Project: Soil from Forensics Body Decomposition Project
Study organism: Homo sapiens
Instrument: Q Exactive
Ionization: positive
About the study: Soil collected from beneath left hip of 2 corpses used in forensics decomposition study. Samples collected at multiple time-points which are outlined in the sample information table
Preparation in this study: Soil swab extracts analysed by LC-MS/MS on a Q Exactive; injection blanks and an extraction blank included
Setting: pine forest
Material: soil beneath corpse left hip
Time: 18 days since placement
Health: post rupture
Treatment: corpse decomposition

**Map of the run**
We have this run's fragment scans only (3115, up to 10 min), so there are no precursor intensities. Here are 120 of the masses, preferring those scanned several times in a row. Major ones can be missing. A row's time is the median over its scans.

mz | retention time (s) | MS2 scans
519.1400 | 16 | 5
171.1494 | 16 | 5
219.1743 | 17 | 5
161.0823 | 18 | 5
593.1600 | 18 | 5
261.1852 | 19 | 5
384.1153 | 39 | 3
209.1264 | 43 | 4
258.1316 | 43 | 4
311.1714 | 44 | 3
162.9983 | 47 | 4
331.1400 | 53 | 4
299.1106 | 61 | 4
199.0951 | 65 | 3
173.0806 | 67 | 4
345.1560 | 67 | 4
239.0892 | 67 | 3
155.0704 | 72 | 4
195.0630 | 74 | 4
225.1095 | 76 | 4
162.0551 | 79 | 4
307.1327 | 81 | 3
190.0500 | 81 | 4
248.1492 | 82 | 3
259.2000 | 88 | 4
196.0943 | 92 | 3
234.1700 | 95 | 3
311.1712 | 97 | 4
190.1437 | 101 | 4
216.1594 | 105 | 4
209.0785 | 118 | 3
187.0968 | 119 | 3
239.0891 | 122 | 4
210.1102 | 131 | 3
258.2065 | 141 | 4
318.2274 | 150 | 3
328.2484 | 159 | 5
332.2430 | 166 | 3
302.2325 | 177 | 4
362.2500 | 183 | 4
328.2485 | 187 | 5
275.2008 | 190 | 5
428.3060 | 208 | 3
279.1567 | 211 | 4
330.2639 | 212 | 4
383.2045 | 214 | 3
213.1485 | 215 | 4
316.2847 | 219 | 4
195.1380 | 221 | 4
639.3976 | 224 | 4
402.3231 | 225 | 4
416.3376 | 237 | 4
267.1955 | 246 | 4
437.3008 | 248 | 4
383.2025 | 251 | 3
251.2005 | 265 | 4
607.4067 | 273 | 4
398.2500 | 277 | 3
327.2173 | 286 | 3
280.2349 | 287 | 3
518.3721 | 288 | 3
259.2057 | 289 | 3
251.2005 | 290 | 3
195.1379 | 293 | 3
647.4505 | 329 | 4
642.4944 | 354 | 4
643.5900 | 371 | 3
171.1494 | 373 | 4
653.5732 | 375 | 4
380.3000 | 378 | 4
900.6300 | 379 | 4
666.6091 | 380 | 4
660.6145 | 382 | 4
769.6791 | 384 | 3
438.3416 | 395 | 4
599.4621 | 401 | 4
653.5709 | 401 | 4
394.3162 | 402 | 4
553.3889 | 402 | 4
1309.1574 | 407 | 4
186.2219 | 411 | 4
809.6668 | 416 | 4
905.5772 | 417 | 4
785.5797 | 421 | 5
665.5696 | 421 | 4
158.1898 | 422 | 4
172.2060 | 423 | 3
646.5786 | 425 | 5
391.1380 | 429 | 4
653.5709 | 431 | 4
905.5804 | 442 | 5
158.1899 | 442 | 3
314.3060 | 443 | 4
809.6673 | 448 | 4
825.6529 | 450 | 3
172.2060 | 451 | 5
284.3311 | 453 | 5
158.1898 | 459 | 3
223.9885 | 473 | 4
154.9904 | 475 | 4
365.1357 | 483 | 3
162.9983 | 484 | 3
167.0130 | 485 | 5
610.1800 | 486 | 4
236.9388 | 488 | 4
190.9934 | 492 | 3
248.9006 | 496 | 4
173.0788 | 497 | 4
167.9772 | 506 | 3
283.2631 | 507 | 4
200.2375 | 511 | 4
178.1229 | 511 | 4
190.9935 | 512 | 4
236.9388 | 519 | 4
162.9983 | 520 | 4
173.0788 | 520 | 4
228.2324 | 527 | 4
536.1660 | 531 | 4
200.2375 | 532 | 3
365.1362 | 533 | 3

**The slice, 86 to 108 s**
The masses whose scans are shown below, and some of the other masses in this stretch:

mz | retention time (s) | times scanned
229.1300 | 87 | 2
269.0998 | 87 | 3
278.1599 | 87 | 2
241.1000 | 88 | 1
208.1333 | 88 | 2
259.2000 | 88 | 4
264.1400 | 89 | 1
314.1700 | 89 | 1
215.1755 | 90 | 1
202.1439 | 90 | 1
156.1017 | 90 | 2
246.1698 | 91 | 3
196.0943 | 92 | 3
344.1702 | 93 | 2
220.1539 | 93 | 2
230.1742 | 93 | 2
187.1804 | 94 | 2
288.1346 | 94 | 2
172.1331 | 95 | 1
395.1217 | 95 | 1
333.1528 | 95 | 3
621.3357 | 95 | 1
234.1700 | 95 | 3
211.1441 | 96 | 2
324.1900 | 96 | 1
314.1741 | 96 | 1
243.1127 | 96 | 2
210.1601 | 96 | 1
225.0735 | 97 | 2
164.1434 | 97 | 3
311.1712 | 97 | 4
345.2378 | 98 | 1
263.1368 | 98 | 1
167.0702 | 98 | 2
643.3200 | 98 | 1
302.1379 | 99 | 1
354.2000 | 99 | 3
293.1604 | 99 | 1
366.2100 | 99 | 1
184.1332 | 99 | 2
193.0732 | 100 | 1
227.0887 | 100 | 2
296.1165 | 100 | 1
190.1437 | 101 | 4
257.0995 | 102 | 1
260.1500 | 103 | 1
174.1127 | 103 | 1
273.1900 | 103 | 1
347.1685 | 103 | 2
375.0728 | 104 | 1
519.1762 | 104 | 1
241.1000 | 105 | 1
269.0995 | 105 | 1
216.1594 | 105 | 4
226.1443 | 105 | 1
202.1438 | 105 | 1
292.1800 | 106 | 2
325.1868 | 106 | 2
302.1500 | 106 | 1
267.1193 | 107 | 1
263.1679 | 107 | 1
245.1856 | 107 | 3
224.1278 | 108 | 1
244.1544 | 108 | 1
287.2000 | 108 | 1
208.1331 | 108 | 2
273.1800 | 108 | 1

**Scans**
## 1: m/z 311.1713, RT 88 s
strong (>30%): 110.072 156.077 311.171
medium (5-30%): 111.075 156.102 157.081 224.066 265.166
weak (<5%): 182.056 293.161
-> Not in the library, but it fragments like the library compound (CCCCC(=O)NC(Cc1c[nH]cn1)C(=O)O) offset by +71.0371 = +C3H5NO. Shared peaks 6, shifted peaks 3. That gives C14H22N4O4 ([M+H]+). Treat the relationship as a lead only.
Peak assignments:
  311.171 = precursor
  293.161 = C14H21N4O3+ (loss of H2O)
  265.166 = C13H21N4O2+ (loss of CH2O2)
  156.102 = C8H14NO2+
  156.077 = C6H10N3O2+
  110.072 = C5H8N3+

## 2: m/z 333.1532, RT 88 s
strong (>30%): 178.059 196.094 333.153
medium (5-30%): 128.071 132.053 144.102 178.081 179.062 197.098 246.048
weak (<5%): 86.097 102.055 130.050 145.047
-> Elutes with scan 1, and together they fit one molecule, C14H22N4O4, as [M+H]+ there and [M+Na]+ here. That would make the ion C14H22N4NaO4+.
Peak assignments:
  333.153 = precursor
  196.094 = C8H15NNaO3+
  178.059 = C6H9N3NaO2+
  145.047 = C4H10NaO4+
  144.102 = C7H14NO2+
  132.053 = C5H7N3Na+
  130.050 = C5H8NO3+
  128.071 = C6H10NO2+
  86.097 = C5H12N+

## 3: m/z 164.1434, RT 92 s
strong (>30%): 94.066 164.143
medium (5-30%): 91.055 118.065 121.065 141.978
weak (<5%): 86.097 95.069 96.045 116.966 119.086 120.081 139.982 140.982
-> Likely formula C11H17N ([M+H]+, ion C11H18N+). (p = 0.94).
Peak assignments:
  164.143 = precursor
  120.081 = C8H10N+ (loss of C3H8)
  119.086 = C9H11+ (loss of C2H7N)
  94.066 = C6H8N+ (loss of C5H10)
  91.055 = C7H7+ (loss of C4H11N)
  86.097 = C5H12N+ (loss of C6H6)

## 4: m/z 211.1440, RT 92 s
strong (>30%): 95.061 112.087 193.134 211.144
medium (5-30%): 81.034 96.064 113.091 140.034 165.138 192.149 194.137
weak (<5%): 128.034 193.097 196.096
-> Likely formula C11H18N2O2 ([M+H]+, ion C11H19N2O2+). (p = 0.83).
Peak assignments:
  211.144 = precursor
  193.134 = C11H17N2O+ (loss of H2O)
  165.138 = C10H17N2+ (loss of CH2O2)
  95.061 = C5H7N2+
  81.034 = C5H5O+

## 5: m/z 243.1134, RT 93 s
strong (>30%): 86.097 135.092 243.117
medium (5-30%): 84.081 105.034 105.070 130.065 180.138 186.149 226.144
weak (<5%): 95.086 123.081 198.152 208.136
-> Low-mass fragments fit 135.092 C8H11N2+, 130.065 C9H8N+, 123.081 C8H11O+, 105.070 C8H9+, 95.086 C7H11+, 86.097 C5H12N+, 84.081 C5H10N+. Formula: undetermined. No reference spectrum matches.

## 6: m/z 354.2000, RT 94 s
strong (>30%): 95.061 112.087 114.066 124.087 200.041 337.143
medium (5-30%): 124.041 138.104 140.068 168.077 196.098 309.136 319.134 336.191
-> Mass differences fit H2O to 336.191. Low-mass fragments fit 124.087 C6H10N3+, 114.066 C4H8N3O+, 112.087 C5H10N3+, 95.061 C5H7N2+. Formula: undetermined. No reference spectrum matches.

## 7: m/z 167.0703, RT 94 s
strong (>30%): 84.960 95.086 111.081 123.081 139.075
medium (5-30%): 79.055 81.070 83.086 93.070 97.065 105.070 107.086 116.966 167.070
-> Likely formula C9H10O3 ([M+H]+, ion C9H11O3+). (p = 0.72).
Peak assignments:
  167.070 = precursor
  139.075 = C8H11O2+ (loss of CO)
  123.081 = C8H11O+ (loss of CO2)
  111.081 = C7H11O+ (loss of C2O2)
  105.070 = C8H9+ (loss of CH2O3)
  97.065 = C6H9O+ (loss of C3H2O2)
  95.086 = C7H11+ (loss of C2O3)
  93.070 = C7H9+ (loss of C2H2O3)
  83.086 = C6H11+ (loss of C3O3)
  81.070 = C6H9+ (loss of C3H2O3)
  79.055 = C6H7+ (loss of C3H4O3)

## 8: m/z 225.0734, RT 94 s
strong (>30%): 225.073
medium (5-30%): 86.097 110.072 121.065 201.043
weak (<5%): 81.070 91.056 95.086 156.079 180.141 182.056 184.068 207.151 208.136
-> Low-mass fragments fit 110.072 C5H8N3+, 95.086 C7H11+, 81.070 C6H9+. Formula: undetermined. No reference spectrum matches.

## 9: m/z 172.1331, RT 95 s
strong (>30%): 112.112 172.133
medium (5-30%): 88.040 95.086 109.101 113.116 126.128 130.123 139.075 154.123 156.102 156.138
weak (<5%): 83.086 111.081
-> Ion formula C9H18NO2+; adduct and structure open. (p = 0.97).
Peak assignments:
  172.133 = precursor
  156.102 = C8H14NO2+ (loss of CH4)
  154.123 = C9H16NO+ (loss of H2O)
  130.123 = C7H16NO+ (loss of C2H2O)
  126.128 = C8H16N+ (loss of CH2O2)
  112.112 = C7H14N+ (loss of C2H4O2)
  111.081 = C7H11O+ (loss of C2H7NO)
  109.101 = C8H13+ (loss of CH5NO2)
  95.086 = C7H11+ (loss of C2H7NO2)
  88.040 = C3H6NO2+ (loss of C6H12)

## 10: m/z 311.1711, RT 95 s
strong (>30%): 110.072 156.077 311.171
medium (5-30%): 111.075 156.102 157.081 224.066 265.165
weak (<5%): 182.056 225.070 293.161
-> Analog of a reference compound (CCCCC(=O)NC(Cc1c[nH]cn1)C(=O)O); mass difference +71.0371, +C3H5NO. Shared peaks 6, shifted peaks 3. Formula C14H22N4O4, [M+H]+. The link is tentative.
Peak assignments:
  311.171 = precursor
  293.161 = C14H21N4O3+ (loss of H2O)
  265.165 = C13H21N4O2+ (loss of CH2O2)
  156.102 = C8H14NO2+
  156.077 = C6H10N3O2+
  110.072 = C5H8N3+

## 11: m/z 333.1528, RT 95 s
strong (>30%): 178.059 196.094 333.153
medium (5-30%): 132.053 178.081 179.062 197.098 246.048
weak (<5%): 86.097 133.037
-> Appears at about the same time as scan 1, and the two masses fit one molecule, C14H22N4O4, as [M+H]+ there and [M+Na]+ here. That would make the ion C14H22N4NaO4+.
Peak assignments:
  333.153 = precursor
  246.048 = C9H9N3NaO4+ (loss of C5H13N)
  196.094 = C8H15NNaO3+
  178.059 = C6H9N3NaO2+
  132.053 = C5H7N3Na+

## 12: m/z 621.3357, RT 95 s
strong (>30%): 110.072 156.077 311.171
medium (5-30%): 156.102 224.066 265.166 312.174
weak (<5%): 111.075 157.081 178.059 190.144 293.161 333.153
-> Elutes with scan 1, and the two masses fit one molecule, C14H22N4O4, as [M+H]+ there and [2M+H]+ here. That would make the ion C28H45N8O8+.
Peak assignments:
  224.066 = C9H10N3O4+
  156.102 = C8H14NO2+
  156.077 = C6H10N3O2+
  110.072 = C5H8N3+

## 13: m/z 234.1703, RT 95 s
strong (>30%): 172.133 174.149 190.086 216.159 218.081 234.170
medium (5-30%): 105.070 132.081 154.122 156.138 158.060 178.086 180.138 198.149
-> Likely formula C11H23NO4 ([M+H]+, ion C11H24NO4+). (p = 0.84). Likely class: Carboxylic acids and derivatives. A better scan would help confirm this.
Peak assignments:
  234.170 = precursor
  216.159 = C11H22NO3+ (loss of H2O)
  198.149 = C11H20NO2+ (loss of 2 H2O)
  180.138 = C11H18NO+ (loss of 3 H2O)
  174.149 = C9H20NO2+ (loss of C2H4O2)
  172.133 = C9H18NO2+ (loss of C2H6O2)
  156.138 = C9H18NO+ (loss of C2H6O3)
  154.122 = C9H16NO+
  132.081 = C9H10N+
  105.070 = C8H9+

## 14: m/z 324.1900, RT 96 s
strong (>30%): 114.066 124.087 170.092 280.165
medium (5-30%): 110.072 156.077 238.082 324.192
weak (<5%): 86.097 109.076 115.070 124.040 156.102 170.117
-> Low-mass fragments fit 170.092 C7H12N3O2+, 156.077 C6H10N3O2+, 124.087 C6H10N3+, 114.066 C4H8N3O+, 110.072 C5H8N3+. Formula: undetermined. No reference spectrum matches.

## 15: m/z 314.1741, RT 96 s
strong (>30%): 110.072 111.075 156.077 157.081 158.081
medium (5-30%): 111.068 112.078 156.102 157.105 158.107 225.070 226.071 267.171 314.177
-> Low-mass fragments fit 158.081 C7H12NO3+, 110.072 C5H8N3+. Formula: undetermined. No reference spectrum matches.

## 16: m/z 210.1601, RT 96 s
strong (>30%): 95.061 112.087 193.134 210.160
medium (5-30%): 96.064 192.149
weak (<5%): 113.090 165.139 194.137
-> Likely formula C11H19N3O ([M+H]+, ion C11H20N3O+). (p = 0.96). Likely class: Fatty Acyls.
Peak assignments:
  210.160 = precursor
  193.134 = C11H17N2O+ (loss of NH3)
  192.149 = C11H18N3+ (loss of H2O)
  165.139 = C10H17N2+ (loss of CH3NO)
  112.087 = C5H10N3+ (loss of C6H10O)
  95.061 = C5H7N2+

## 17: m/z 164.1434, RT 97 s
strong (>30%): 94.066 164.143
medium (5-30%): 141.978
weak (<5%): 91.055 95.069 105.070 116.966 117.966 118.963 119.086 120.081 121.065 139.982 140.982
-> Likely formula C11H17N ([M+H]+, ion C11H18N+). (p = 0.96).
Peak assignments:
  164.143 = precursor
  120.081 = C8H10N+ (loss of C3H8)
  119.086 = C9H11+ (loss of C2H7N)
  94.066 = C6H8N+ (loss of C5H10)

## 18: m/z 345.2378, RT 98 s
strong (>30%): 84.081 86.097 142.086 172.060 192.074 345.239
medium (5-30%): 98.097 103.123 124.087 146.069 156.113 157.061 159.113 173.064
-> Low-mass fragments fit 157.061 C6H9N2O3+, 156.113 C7H14N3O+, 142.086 C7H12NO2+, 124.087 C6H10N3+, 103.123 C5H15N2+, 98.097 C6H12N+, 86.097 C5H12N+, 84.081 C5H10N+. Formula: undetermined. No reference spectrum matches.

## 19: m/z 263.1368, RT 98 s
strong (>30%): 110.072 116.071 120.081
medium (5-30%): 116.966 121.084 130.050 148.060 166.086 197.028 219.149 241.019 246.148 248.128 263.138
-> Ion formula C12H20N2NaO3+; adduct and structure open. This ion alone may not settle the call. (p = 0.92).
Peak assignments:
  263.138 = precursor
  166.086 = C9H12NO2+ (loss of C3H8NNaO)
  130.050 = C5H8NO3+
  120.081 = C8H10N+
  116.071 = C5H10NO2+

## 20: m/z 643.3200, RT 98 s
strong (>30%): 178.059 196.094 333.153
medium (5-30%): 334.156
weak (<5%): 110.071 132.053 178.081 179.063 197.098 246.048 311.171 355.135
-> Likely formula C14H22N4O4 ([2M+Na]+, ion C28H44N8NaO8+). This ion alone may not settle the call. (p = 0.79).
Peak assignments:
  178.059 = C6H9N3NaO2+
  132.053 = C5H7N3Na+

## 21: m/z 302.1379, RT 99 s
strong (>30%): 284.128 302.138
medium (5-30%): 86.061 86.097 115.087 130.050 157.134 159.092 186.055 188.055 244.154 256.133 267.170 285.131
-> Best ion formula, uncertain: C17H20NO4+. (p = 0.52).
Peak assignments:
  302.138 = precursor
  284.128 = C17H18NO3+ (loss of H2O)
  256.133 = C16H18NO2+ (loss of CH2O2)
  186.055 = C11H8NO2+
  130.050 = C5H8NO3+
  86.097 = C5H12N+
  86.061 = C4H8NO+

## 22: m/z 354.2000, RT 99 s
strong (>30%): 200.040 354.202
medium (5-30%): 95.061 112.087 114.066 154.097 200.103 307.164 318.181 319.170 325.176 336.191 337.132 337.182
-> Likely formula C15H29N3O5 ([M+Na]+, ion C15H29N3NaO5+). This ion alone may not settle the call. (p = 0.71).
Peak assignments:
  354.202 = precursor
  336.191 = C15H27N3NaO4+ (loss of H2O)
  307.164 = C14H24N2NaO4+ (loss of CH5NO)
  200.103 = C8H14N3O3+
  154.097 = C7H12N3O+
  114.066 = C4H8N3O+
  112.087 = C5H10N3+
  95.061 = C5H7N2+

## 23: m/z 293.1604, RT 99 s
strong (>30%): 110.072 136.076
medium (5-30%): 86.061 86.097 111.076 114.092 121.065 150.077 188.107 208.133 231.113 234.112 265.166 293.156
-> Likely formula C14H20N4O3 ([M+H]+, ion C14H21N4O3+). (p = 0.77).
Peak assignments:
  265.166 = C13H21N4O2+ (loss of CO)
  234.112 = C13H16NO3+ (loss of CH5N3)
  231.113 = C13H15N2O2+ (loss of CH6N2O)
  208.133 = C12H18NO2+ (loss of C2H3N3O)
  188.107 = C12H14NO+
  136.076 = C8H10NO+
  121.065 = C8H9O+
  114.092 = C6H12NO+
  110.072 = C5H8N3+
  86.097 = C5H12N+
  86.061 = C4H8NO+

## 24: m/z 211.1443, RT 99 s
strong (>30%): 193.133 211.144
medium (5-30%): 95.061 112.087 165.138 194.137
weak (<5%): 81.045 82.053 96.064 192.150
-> Likely formula C11H18N2O2 ([M+H]+, ion C11H19N2O2+). (p = 0.90).
Candidates for C11H18N2O2 [M+H]+, with the chance of each:
  8-(1H-imidazol-5-yl)octanoic acid, O=C(O)CCCCCCCc1cnc[nH]1: 0.49
  other: 0.51
Peak assignments:
  211.144 = precursor
  193.133 = C11H17N2O+ (loss of H2O)
  165.138 = C10H17N2+ (loss of CH2O2)
  95.061 = C5H7N2+

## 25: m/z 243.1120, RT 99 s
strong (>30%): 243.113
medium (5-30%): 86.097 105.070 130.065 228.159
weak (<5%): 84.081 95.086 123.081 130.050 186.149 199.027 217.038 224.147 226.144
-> Low-mass fragments fit 130.065 C9H8N+, 123.081 C8H11O+, 105.070 C8H9+, 95.086 C7H11+, 86.097 C5H12N+, 84.081 C5H10N+. Formula: undetermined. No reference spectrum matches.

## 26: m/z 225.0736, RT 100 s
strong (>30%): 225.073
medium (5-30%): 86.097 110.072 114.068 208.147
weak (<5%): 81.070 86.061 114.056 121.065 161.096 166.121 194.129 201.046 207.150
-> Low-mass fragments fit 110.072 C5H8N3+, 86.061 C4H8NO+, 81.070 C6H9+. Formula: undetermined. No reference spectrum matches.

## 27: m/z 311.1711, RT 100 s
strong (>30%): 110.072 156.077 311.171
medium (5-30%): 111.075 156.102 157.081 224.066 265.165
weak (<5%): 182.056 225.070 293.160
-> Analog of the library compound (CCCCC(=O)NC(Cc1c[nH]cn1)C(=O)O); mass difference +71.0371, +C3H5NO. 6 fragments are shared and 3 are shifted. Ion C14H23N4O4+, neutral C14H22N4O4. Treat the relationship as a lead only.
Peak assignments:
  311.171 = precursor
  293.160 = C14H21N4O3+ (loss of H2O)
  265.165 = C13H21N4O2+ (loss of CH2O2)
  156.102 = C8H14NO2+
  156.077 = C6H10N3O2+
  110.072 = C5H8N3+

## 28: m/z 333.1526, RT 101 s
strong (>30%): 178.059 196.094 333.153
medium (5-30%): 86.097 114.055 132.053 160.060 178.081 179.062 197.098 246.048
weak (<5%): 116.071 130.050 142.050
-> This mass peaks at the same time as that of scan 1, and the two masses fit one molecule, C14H22N4O4, as [M+H]+ there and [M+Na]+ here. That would make the ion C14H22N4NaO4+.
Peak assignments:
  333.153 = precursor
  246.048 = C9H9N3NaO4+ (loss of C5H13N)
  196.094 = C8H15NNaO3+
  178.059 = C6H9N3NaO2+
  160.060 = C6H10NO4+
  142.050 = C6H8NO3+
  132.053 = C5H7N3Na+
  130.050 = C5H8NO3+
  116.071 = C5H10NO2+
  114.055 = C5H8NO2+
  86.097 = C5H12N+

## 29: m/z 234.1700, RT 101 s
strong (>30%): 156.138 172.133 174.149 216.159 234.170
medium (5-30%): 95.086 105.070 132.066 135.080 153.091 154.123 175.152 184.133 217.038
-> Likely formula C11H23NO4 ([M+H]+, ion C11H24NO4+). (p = 0.85). Likely class: Carboxylic acids and derivatives.
Peak assignments:
  234.170 = precursor
  216.159 = C11H22NO3+ (loss of H2O)
  184.133 = C10H18NO2+
  174.149 = C9H20NO2+ (loss of C2H4O2)
  172.133 = C9H18NO2+ (loss of C2H6O2)
  156.138 = C9H18NO+ (loss of C2H6O3)
  154.123 = C9H16NO+
  153.091 = C9H13O2+
  135.080 = C9H11O+
  132.066 = C5H10NO3+
  105.070 = C8H9+
  95.086 = C7H11+

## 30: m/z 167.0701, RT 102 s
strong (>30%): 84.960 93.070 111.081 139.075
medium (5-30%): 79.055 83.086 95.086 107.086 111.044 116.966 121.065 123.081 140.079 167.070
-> Ion formula C9H11O3+; adduct and structure open. (p = 1.00).
Peak assignments:
  167.070 = precursor
  139.075 = C8H11O2+ (loss of CO)
  123.081 = C8H11O+ (loss of CO2)
  121.065 = C8H9O+ (loss of CH2O2)
  111.081 = C7H11O+ (loss of C2O2)
  111.044 = C6H7O2+ (loss of C3H4O)
  95.086 = C7H11+ (loss of C2O3)
  93.070 = C7H9+ (loss of C2H2O3)
  83.086 = C6H11+ (loss of C3O3)
  79.055 = C6H7+ (loss of C3H4O3)

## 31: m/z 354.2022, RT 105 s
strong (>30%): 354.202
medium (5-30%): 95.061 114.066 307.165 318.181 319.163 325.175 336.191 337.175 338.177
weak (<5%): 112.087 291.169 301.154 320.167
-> Ion formula C17H28N3O5+; adduct and structure open. (p = 0.92).
Peak assignments:
  354.202 = precursor
  336.191 = C17H26N3O4+ (loss of H2O)
  325.175 = C16H25N2O5+ (loss of CH3N)
  318.181 = C17H24N3O3+ (loss of 2 H2O)
  307.165 = C16H23N2O4+ (loss of CH5NO)
  114.066 = C4H8N3O+
  112.087 = C5H10N3+
  95.061 = C5H7N2+

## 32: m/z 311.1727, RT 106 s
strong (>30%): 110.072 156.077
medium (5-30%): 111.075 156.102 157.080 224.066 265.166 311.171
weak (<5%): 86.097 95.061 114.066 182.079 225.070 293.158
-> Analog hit: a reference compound | CCCCC(=O)NC(Cc1c[nH]cn1)C(=O)O | [M+H]+ | delta +71.0371 | +C3H5NO. (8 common, 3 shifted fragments) That gives C14H22N4O4 ([M+H]+). The scaffold is a hypothesis.
Peak assignments:
  311.171 = precursor
  265.166 = C13H21N4O2+ (loss of CH2O2)
  156.102 = C8H14NO2+
  156.077 = C6H10N3O2+
  110.072 = C5H8N3+
  95.061 = C5H7N2+
  86.097 = C5H12N+

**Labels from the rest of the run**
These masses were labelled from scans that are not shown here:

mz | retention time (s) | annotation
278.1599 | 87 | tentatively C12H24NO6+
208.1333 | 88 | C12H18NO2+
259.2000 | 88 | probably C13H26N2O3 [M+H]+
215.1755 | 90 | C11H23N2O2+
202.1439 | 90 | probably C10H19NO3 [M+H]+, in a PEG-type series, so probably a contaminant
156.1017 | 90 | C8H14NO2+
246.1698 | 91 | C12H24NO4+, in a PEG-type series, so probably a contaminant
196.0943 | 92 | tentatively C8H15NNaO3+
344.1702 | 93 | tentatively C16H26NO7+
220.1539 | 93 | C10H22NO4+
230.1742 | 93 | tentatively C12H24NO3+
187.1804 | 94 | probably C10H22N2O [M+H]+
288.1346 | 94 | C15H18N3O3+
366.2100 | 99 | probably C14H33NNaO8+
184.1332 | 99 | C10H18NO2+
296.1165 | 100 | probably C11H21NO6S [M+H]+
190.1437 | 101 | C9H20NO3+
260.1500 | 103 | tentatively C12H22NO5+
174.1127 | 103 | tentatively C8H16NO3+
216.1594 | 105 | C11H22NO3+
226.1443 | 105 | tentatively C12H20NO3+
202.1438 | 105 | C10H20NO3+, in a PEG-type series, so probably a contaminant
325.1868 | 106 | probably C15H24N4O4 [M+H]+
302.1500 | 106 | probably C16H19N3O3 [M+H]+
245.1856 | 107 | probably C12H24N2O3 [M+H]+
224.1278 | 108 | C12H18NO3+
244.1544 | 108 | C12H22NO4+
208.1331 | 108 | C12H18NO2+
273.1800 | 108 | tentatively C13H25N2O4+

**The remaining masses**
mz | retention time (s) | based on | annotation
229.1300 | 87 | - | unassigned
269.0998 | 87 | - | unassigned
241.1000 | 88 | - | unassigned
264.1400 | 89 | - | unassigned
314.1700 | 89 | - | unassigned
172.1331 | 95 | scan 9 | C9H18NO2+
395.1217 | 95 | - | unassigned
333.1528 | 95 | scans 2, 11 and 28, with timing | probably [M+Na]+ of the molecule that gives 311.1712 (C14H22N4O4)
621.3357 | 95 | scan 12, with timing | probably [2M+H]+ of the molecule that gives 311.1712 (C14H22N4O4)
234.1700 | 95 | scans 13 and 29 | probably C11H23NO4 [M+H]+
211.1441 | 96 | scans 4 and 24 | probably C11H18N2O2 [M+H]+
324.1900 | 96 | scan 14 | unassigned
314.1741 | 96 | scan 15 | unassigned
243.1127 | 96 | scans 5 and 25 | unassigned
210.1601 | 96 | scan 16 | probably C11H19N3O [M+H]+
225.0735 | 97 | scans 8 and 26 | unassigned
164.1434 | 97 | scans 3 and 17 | probably C11H17N [M+H]+
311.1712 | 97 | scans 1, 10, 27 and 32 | probably C14H22N4O4 [M+H]+
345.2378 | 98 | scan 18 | unassigned
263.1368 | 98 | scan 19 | probably C12H20N2NaO3+
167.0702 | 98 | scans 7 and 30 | probably C9H10O3 [M+H]+
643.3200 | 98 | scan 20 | probably C14H22N4O4 [2M+Na]+
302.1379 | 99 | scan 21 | tentatively C17H20NO4+
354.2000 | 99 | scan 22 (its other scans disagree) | probably C15H29N3O5 [M+Na]+
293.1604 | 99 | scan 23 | probably C14H20N4O3 [M+H]+
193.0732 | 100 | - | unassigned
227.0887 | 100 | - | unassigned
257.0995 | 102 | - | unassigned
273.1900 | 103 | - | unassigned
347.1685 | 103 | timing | probably [M+Na]+ of the molecule that gives 325.1868 (C15H24N4O4)
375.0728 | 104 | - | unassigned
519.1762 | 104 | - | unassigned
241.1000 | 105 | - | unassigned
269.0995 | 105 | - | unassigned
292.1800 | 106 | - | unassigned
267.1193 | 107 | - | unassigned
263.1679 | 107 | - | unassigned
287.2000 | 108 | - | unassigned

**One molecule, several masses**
- At 97 s, 3 masses probably come from one molecule, C14H22N4O4: 311.1712 [M+H]+, 333.1528 [M+Na]+ and 621.3357 [2M+H]+.
- At 106 s, 2 masses probably come from one molecule, C15H24N4O4: 325.1868 [M+H]+ and 347.1685 [M+Na]+.